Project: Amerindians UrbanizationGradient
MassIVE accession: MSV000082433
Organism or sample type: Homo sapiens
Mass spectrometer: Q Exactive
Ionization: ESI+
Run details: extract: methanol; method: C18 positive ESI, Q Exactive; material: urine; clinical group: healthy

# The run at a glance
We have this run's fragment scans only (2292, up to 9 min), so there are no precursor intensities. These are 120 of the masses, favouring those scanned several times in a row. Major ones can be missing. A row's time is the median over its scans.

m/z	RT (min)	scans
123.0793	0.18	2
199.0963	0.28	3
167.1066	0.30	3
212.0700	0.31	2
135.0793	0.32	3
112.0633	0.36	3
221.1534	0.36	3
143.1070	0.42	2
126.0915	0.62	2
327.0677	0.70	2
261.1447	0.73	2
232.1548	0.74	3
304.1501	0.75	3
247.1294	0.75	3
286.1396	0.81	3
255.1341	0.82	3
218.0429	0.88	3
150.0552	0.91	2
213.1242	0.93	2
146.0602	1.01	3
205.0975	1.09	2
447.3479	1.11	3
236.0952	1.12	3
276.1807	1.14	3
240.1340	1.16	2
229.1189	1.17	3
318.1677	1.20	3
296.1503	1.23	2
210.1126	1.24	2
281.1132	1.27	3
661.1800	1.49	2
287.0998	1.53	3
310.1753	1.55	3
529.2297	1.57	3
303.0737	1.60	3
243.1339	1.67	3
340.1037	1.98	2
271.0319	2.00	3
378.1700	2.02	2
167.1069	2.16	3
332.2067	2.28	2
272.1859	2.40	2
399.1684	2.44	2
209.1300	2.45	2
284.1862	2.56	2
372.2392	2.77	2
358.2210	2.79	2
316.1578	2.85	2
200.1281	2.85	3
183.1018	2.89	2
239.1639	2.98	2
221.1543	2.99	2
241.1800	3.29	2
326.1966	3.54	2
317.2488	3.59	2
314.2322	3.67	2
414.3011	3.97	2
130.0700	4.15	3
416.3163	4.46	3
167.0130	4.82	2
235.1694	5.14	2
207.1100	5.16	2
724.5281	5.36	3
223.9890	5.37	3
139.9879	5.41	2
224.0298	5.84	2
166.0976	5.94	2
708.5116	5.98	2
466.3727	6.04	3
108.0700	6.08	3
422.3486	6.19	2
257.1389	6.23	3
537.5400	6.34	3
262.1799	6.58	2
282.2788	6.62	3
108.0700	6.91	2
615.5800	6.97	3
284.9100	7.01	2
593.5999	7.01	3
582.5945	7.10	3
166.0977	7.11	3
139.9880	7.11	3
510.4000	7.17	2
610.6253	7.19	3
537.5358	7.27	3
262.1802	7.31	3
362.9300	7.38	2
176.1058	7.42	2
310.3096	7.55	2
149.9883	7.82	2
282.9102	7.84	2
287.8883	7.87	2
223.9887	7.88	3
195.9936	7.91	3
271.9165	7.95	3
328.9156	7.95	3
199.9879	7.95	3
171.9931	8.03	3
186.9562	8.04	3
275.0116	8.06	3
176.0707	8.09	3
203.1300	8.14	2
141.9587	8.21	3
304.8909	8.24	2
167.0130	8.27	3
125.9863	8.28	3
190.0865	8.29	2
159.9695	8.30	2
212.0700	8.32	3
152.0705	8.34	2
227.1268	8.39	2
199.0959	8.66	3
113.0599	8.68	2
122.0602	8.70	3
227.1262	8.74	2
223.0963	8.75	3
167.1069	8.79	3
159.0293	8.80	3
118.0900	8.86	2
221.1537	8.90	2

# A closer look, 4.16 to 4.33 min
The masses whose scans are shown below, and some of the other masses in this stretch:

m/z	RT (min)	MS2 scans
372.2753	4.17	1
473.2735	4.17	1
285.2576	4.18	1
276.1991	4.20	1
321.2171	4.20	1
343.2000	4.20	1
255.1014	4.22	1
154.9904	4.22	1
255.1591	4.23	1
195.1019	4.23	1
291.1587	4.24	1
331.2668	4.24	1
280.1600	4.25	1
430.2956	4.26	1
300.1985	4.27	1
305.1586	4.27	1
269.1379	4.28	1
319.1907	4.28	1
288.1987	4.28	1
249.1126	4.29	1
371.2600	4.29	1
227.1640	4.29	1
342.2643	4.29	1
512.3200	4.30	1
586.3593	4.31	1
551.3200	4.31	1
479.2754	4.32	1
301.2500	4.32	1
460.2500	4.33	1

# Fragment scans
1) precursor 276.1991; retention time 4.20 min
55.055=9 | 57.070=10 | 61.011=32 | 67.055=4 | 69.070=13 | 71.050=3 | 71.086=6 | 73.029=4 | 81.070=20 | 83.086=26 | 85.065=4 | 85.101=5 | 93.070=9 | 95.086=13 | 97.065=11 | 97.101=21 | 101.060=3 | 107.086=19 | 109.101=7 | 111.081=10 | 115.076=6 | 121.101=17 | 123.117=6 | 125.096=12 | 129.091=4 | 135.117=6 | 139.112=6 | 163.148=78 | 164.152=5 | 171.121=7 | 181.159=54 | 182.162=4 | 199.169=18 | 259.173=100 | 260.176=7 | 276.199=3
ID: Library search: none. Candidate ion formulas, none certain: C14H30NO2S+, score 0.87. The first would be C14H29NO2S as [M+H]+. If C14H30NO2S+: fragment formulas: 259.173 C14H27O2S+, 199.169 C12H23O2+, 181.159 C12H21O+, 171.121 C10H19S+, 163.148 C12H19+, 139.112 C9H15O+, 135.117 C10H15+, 125.096 C8H13O+, 123.117 C9H15+, 121.101 C9H13+, 115.076 C6H11O2+, 111.081 C7H11O+, 109.101 C8H13+, 107.086 C8H11+, 97.101 C7H13+, 97.065 C6H9O+, 95.086 C7H11+, 93.070 C7H9+, 85.101 C6H13+, 83.086 C6H11+, 81.070 C6H9+, 71.086 C5H11+, 69.070 C5H9+, 67.055 C5H7+, 61.011 C2H5S+, 57.070 C4H9+, 55.055 C4H7+. Precursor loses NH3 to 259.173.

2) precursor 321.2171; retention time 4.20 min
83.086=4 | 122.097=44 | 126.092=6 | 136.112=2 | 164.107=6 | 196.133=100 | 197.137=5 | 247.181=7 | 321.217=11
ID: Likely formula C18H28N2O3 ([M+H]+, ion C18H29N2O3+). Estimated probability 0.86.
Annotated peaks: 122.097 C8H12N+ | 126.092 C7H12NO+ | 164.107 C10H14NO+ | 196.133 C11H18NO2+ | 247.181 C15H23N2O+ (C3H6O2 lost) | 321.217 C18H29N2O3+ precursor

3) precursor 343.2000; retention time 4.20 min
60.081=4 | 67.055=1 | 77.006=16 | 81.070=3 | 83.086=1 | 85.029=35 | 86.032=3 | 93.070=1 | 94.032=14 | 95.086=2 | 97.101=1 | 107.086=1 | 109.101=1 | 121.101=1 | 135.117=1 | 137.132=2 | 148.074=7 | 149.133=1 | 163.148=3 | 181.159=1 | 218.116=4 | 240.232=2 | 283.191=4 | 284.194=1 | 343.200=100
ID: Appears at about the same time as scan 2, and the two masses fit one molecule, C18H28N2O3, as [M+H]+ there and [M+Na]+ here. So this ion is probably C18H28N2NaO3+.
Annotated peaks: 60.081 C3H10N+ | 81.070 C6H9+ | 85.029 C4H5O2+ | 95.086 C7H11+ | 137.132 C10H17+ | 148.074 C7H11NNaO+ | 163.148 C12H19+ | 218.116 C11H17NNaO2+ | 283.191 C17H26NNaO+• | 343.200 C18H28N2NaO3+ precursor

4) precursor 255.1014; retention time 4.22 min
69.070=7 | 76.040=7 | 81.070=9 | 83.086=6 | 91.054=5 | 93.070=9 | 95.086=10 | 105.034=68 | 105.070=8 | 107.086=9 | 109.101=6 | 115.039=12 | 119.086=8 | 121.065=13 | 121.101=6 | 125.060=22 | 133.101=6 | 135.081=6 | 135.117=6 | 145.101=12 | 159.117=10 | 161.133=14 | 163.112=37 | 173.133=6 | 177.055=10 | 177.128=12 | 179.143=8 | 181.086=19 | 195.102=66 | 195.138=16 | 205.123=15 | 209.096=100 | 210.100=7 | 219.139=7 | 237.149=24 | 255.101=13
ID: [M+H]+ of C16H14O3; best candidate, uncertain: Ketoprofen, CC(C(=O)O)c1cccc(C(=O)c2ccccc2)c1. Estimated probability 0.66.
Ranked candidates for C16H14O3 [M+H]+: Ketoprofen, CC(C(=O)O)c1cccc(C(=O)c2ccccc2)c1: 0.66 | something else: 0.34
Annotated peaks: 69.070 C5H9+ | 81.070 C6H9+ | 91.054 C7H7+ | 93.070 C7H9+ | 105.034 C7H5O+ | 105.070 C8H9+ | 107.086 C8H11+ | 115.039 C5H7O3+ | 119.086 C9H11+ | 121.065 C8H9O+ | 125.060 C7H9O2+ | 135.081 C9H11O+ | 177.055 C10H9O3+ (C6H6 lost) | 209.096 C15H13O+ (CH2O2 lost) | 255.101 C16H15O3+ precursor

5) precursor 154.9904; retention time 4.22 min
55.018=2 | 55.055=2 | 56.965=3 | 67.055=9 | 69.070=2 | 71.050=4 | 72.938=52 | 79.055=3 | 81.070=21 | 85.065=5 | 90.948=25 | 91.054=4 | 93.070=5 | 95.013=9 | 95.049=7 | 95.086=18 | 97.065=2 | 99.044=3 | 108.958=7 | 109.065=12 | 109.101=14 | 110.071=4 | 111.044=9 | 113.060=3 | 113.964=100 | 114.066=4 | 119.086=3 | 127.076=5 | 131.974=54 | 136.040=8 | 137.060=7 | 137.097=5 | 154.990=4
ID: Reads as inorganic or metal-containing ion. Estimated probability 0.80.

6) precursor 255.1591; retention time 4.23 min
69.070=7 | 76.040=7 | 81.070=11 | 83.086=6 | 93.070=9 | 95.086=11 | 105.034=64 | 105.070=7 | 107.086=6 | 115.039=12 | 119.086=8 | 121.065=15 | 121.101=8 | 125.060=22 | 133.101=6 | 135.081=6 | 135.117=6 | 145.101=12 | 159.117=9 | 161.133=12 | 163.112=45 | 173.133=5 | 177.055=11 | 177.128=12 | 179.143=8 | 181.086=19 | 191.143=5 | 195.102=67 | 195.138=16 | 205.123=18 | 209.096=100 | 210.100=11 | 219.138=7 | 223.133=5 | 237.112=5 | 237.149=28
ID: Likely formula C14H22O4 ([M+H]+, ion C14H23O4+). Estimated probability 0.91.
Annotated peaks: 69.070 C5H9+ | 81.070 C6H9+ | 83.086 C6H11+ | 93.070 C7H9+ | 95.086 C7H11+ | 105.034 C7H5O+ | 105.070 C8H9+ | 107.086 C8H11+ | 115.039 C5H7O3+ | 119.086 C9H11+ | 121.065 C8H9O+ | 121.101 C9H13+ | 125.060 C7H9O2+ | 133.101 C10H13+ | 135.081 C9H11O+ | 135.117 C10H15+ | 145.101 C11H13+ | 159.117 C12H15+ | 161.133 C12H17+ (C2H6O4 lost) | 163.112 C11H15O+ (C3H8O3 lost) | 173.133 C13H17+ | 177.128 C12H17O+ (C2H6O3 lost) | 179.143 C12H19O+ (C2H4O3 lost) | 181.086 C10H13O3+ (C4H10O lost) | 191.143 C13H19O+ (CH2O2 + H2O lost) | 195.102 C11H15O3+ (C3H8O lost) | 195.138 C12H19O2+ (C2H4O2 lost) | 205.123 C13H17O2+ | 219.138 C14H19O2+ (2 H2O lost) | 223.133 C13H19O3+ (CH4O lost) | 237.149 C14H21O3+ (H2O lost)

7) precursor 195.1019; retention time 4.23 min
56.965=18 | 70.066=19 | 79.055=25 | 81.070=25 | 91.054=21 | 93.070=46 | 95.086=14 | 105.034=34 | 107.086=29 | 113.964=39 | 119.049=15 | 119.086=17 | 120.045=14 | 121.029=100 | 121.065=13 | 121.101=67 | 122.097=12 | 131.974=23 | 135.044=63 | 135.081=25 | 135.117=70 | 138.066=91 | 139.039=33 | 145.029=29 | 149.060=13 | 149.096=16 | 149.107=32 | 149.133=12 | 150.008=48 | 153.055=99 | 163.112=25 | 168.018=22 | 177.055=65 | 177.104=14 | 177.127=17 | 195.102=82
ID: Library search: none. No formula scored well. Precursor loses C3H6 to 153.055, C4H8 to 139.039, C2H4O2 to 135.081, C2H2O3 to 121.101. Fragments with one fitting formula: 163.112 C11H15O+, 153.055 C8H9O3+, 149.107 C9H13N2+, 139.039 C7H7O3+, 138.066 C6H8N3O+, 135.117 C10H15+, 135.081 C9H11O+, 122.097 C8H12N+, 121.101 C9H13+, 121.065 C8H9O+, 119.086 C9H11+, 107.086 C8H11+, 95.086 C7H11+, 93.070 C7H9+, 91.054 C7H7+, 81.070 C6H9+, 79.055 C6H7+, 70.066 C4H8N+. Possible markers: 91.054 (benzyl or tropylium), 70.066 (proline immonium).

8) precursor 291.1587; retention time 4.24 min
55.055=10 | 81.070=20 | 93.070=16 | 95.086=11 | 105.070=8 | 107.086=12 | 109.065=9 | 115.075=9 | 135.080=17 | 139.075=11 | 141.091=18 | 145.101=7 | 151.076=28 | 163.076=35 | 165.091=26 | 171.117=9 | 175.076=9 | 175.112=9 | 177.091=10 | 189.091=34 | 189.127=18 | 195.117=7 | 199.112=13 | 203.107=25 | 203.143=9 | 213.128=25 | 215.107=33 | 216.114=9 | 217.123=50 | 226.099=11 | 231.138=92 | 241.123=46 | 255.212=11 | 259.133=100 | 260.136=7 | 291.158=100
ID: Likely formula C17H22O4 ([M+H]+, ion C17H23O4+). Estimated probability 0.75.
Ranked candidates for C17H22O4 [M+H]+: COC(=O)CCC(C)=CCC1=C(C)C(=O)C(C)=C(C)C1=O: 0.25 | CC(=CCCC(=O)O)CCC1=C(C)C(=O)C(C)=C(C)C1=O: 0.05 | COC(=O)C1CCC(C2=C(C)C(=O)C(C)=C(C)C2=O)CC1: 0.04 | something else: 0.66
Annotated peaks: 55.055 C4H7+ | 81.070 C6H9+ | 93.070 C7H9+ | 95.086 C7H11+ | 105.070 C8H9+ | 107.086 C8H11+ | 109.065 C7H9O+ | 115.075 C6H11O2+ | 135.080 C9H11O+ | 139.075 C8H11O2+ | 141.091 C8H13O2+ | 145.101 C11H13+ | 151.076 C9H11O2+ | 163.076 C10H11O2+ | 165.091 C10H13O2+ | 171.117 C13H15+ | 175.076 C11H11O2+ | 175.112 C12H15O+ | 177.091 C11H13O2+ | 189.091 C12H13O2+ | 189.127 C13H17O+ | 195.117 C15H15+ | 199.112 C14H15O+ (C3H8O3 lost) | 203.107 C13H15O2+ (C4H8O2 lost) | 203.143 C14H19O+ (C3H4O3 lost) | 213.128 C15H17O+ (C2H6O3 lost) | 215.107 C14H15O2+ (C3H8O2 lost) | 217.123 C14H17O2+ (C3H6O2 lost) | 226.099 C15H14O2+• | 231.138 C15H19O2+ (C2H4O2 lost) | 241.123 C16H17O2+ | 259.133 C16H19O3+ (CH4O lost) | 291.158 C17H23O4+ precursor

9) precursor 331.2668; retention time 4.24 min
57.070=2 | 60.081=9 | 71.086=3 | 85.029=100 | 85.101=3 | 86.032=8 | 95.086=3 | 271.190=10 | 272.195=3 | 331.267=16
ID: Ion formula C18H36NO4+; adduct and structure open. Estimated probability 0.90. Likely class: Fatty Acyls. The selected precursor is its M+1 isotope peak.

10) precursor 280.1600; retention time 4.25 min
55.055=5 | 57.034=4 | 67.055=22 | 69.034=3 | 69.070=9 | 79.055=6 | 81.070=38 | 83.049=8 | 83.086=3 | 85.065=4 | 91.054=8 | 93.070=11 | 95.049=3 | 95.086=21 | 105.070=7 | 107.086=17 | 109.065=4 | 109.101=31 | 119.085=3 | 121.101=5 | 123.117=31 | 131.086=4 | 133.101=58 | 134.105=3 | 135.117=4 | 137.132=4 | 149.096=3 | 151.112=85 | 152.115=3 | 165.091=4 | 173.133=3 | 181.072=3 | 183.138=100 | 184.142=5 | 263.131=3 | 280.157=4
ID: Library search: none. No formula scored well. Fragments with one fitting formula: 79.055 C6H7+, 69.070 C5H9+, 67.055 C5H7+.

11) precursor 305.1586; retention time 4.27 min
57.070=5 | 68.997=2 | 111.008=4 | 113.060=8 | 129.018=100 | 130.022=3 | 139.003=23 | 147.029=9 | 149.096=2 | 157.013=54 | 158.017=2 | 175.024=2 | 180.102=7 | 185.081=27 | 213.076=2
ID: Tentatively 5-butoxy-3-butoxycarbonyl-3-hydroxy-5-oxopentanoic acid, CCCCOC(=O)CC(O)(CC(=O)O)C(=O)OCCCC or a related isomer (C14H24O7, [M+H]+). Estimated probability 0.52. Likely class: Carboxylic acids and derivatives.
Ranked candidates for C14H24O7 [M+H]+: 5-butoxy-3-butoxycarbonyl-3-hydroxy-5-oxopentanoic acid, CCCCOC(=O)CC(O)(CC(=O)O)C(=O)OCCCC: 0.36 | 1,3-Dibutyl citrate, CCCCOC(=O)CC(O)(CC(=O)OCCCC)C(=O)O: 0.22 | CCCCOC(=O)CC(O)(CC(=O)OCC)C(=O)OCC: 0.03 | something else: 0.39
Annotated peaks: 57.070 C4H9+ | 111.008 C5H3O3+ | 113.060 C6H9O2+ | 129.018 C5H5O4+ | 147.029 C5H7O5+ | 157.013 C6H5O5+ | 185.081 C9H13O4+

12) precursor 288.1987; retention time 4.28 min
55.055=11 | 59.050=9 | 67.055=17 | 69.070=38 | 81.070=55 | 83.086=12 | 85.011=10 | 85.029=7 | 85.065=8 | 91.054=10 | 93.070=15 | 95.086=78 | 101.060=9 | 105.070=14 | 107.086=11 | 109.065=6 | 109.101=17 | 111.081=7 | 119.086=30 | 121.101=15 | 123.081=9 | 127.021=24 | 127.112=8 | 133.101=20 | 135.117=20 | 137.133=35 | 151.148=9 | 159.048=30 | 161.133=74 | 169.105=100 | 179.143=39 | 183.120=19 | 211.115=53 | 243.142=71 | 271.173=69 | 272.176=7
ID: Ion formula probably C15H30NO2S+. Estimated probability 0.79.
Annotated peaks: 55.055 C4H7+ | 59.050 C3H7O+ | 67.055 C5H7+ | 69.070 C5H9+ | 81.070 C6H9+ | 83.086 C6H11+ | 85.011 C4H5S+ | 85.029 C4H5O2+ | 85.065 C5H9O+ | 91.054 C7H7+ | 93.070 C7H9+ | 95.086 C7H11+ | 101.060 C5H9O2+ | 105.070 C8H9+ | 107.086 C8H11+ | 109.065 C7H9O+ | 109.101 C8H13+ | 111.081 C7H11O+ | 119.086 C9H11+ | 121.101 C9H13+ | 123.081 C8H11O+ | 127.021 C6H7OS+ | 127.112 C8H15O+ | 133.101 C10H13+ | 135.117 C10H15+ | 137.133 C10H17+ | 151.148 C11H19+ | 159.048 C7H11O2S+ | 161.133 C12H17+ | 169.105 C10H17S+ | 179.143 C12H19O+ | 183.120 C11H19S+ | 211.115 C12H19OS+ | 243.142 C13H23O2S+ (C2H7N lost) | 271.173 C15H27O2S+ (NH3 lost)

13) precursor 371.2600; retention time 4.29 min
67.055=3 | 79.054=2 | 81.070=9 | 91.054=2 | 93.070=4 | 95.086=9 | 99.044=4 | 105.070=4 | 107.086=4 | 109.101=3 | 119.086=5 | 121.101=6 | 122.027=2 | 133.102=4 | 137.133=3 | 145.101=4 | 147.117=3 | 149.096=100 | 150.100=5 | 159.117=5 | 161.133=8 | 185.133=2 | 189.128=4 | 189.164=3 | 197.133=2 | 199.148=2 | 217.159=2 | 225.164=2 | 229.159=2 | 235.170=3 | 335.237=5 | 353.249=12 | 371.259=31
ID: [M+H]+ of C24H34O3, probably 3-oxochola-4,6-dien-24-oate, CC(CCC(=O)O)C1CCC2C3C=CC4=CC(=O)CCC4(C)C3CCC12C. Estimated probability 0.81. Likely class: Steroids and steroid derivatives.
Ranked candidates for C24H34O3 [M+H]+: 3-oxochola-4,6-dien-24-oate, CC(CCC(=O)O)C1CCC2C3C=CC4=CC(=O)CCC4(C)C3CCC12C: 0.81 | something else: 0.19
Annotated peaks: 81.070 C6H9+ | 95.086 C7H11+ | 99.044 C5H7O2+ | 105.070 C8H9+ | 119.086 C9H11+ | 121.101 C9H13+ | 133.102 C10H13+ | 149.096 C10H13O+ | 159.117 C12H15+ | 161.133 C12H17+ | 335.237 C24H31O+ (2 H2O lost) | 353.249 C24H33O2+ (H2O lost) | 371.259 C24H35O3+ precursor

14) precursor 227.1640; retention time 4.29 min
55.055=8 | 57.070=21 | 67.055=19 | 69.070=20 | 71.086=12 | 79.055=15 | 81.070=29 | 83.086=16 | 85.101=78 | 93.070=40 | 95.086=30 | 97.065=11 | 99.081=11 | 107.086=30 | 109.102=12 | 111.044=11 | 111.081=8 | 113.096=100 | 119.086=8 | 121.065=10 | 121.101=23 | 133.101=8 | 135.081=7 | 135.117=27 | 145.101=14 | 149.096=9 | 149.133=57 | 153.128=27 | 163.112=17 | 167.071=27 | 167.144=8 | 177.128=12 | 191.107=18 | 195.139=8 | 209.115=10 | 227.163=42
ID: Likely formula C13H22O3 ([M+H]+, ion C13H23O3+). Estimated probability 0.74.
Annotated peaks: 55.055 C4H7+ | 57.070 C4H9+ | 67.055 C5H7+ | 69.070 C5H9+ | 71.086 C5H11+ | 79.055 C6H7+ | 81.070 C6H9+ | 83.086 C6H11+ | 85.101 C6H13+ | 93.070 C7H9+ | 95.086 C7H11+ | 97.065 C6H9O+ | 99.081 C6H11O+ | 107.086 C8H11+ | 109.102 C8H13+ | 111.044 C6H7O2+ | 111.081 C7H11O+ | 113.096 C7H13O+ | 119.086 C9H11+ | 121.065 C8H9O+ | 121.101 C9H13+ | 133.101 C10H13+ | 135.117 C10H15+ (C3H8O3 lost) | 145.101 C11H13+ | 149.096 C10H13O+ | 149.133 C11H17+ (C2H6O3 lost) | 153.128 C10H17O+ (C3H6O2 lost) | 163.112 C11H15O+ | 167.144 C11H19O+ (C2H4O2 lost) | 177.128 C12H17O+ | 195.139 C12H19O2+ (CH4O lost) | 227.163 C13H23O3+ precursor

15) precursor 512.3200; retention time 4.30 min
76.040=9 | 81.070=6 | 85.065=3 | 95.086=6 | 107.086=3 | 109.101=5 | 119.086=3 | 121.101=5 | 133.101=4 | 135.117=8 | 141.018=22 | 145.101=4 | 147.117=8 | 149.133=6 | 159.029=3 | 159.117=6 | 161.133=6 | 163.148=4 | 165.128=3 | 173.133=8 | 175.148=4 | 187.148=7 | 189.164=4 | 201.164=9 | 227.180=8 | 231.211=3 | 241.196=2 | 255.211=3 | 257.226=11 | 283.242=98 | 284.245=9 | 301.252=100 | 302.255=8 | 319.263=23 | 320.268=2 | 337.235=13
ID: Likely formula C27H42O8 ([M+NH4]+, ion C27H46NO8+). Estimated probability 0.97. Likely class: Steroids and steroid derivatives.
Ranked candidates for C27H42O8 [M+NH4]+: CC(=O)C1CCC2C3CCC4CC(OC5OC(C(=O)O)C(O)C(O)C5O)CCC4(C)C3CCC12C (in silico): 0.19 | something else: 0.81
Annotated peaks: 81.070 C6H9+ | 95.086 C7H11+ | 109.101 C8H13+ | 121.101 C9H13+ | 135.117 C10H15+ | 141.018 C6H5O4+ | 147.117 C11H15+ | 149.133 C11H17+ | 159.117 C12H15+ | 161.133 C12H17+ | 173.133 C13H17+ | 175.148 C13H19+ | 187.148 C14H19+ | 201.164 C15H21+ | 227.180 C17H23+ | 257.226 C19H29+ | 283.242 C21H31+ | 301.252 C21H33O+ | 319.263 C21H35O2+

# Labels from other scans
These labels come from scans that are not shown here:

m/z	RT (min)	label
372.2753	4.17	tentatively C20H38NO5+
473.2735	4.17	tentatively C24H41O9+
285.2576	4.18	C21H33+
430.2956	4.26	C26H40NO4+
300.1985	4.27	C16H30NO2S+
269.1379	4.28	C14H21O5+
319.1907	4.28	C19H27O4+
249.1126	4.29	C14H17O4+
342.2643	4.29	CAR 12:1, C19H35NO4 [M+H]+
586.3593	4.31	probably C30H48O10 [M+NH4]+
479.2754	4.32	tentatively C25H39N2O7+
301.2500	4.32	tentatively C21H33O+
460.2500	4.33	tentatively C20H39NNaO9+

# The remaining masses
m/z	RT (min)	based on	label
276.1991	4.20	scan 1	unlabelled
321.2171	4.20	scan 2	probably C18H28N2O3 [M+H]+
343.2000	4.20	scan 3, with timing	probably [M+Na]+ of the molecule that gives 321.2171 (C18H28N2O3)
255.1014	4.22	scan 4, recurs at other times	tentatively Ketoprofen, C16H14O3 [M+H]+ (perhaps background, or a peak's tail)
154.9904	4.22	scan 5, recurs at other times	probably an inorganic or metal-containing ion (perhaps background, or a peak's tail)
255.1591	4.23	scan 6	probably C14H22O4 [M+H]+
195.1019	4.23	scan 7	unlabelled
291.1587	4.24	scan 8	probably C17H22O4 [M+H]+
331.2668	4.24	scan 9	perhaps an isotope peak of C18H36NO4+
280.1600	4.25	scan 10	unlabelled
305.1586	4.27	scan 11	tentatively 5-butoxy-3-butoxycarbonyl-3-hydroxy-5-oxopentanoic acid or an isomer, C14H24O7 [M+H]+
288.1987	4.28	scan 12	tentatively C15H30NO2S+
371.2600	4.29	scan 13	likely 3-oxochola-4,6-dien-24-oate, C24H34O3 [M+H]+
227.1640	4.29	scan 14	probably C13H22O3 [M+H]+
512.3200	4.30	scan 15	probably C27H42O8 [M+NH4]+
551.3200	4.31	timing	probably [M+H-H2O]+ of the molecule that gives 586.3593 (C30H48O10)

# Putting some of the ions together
- At 4.20 min, 2 masses probably come from one molecule, C18H28N2O3: 321.2171 [M+H]+ and 343.2000 [M+Na]+.
- At 4.31 min, 2 masses probably come from one molecule, C30H48O10: 586.3593 [M+NH4]+ and 551.3200 [M+H-H2O]+.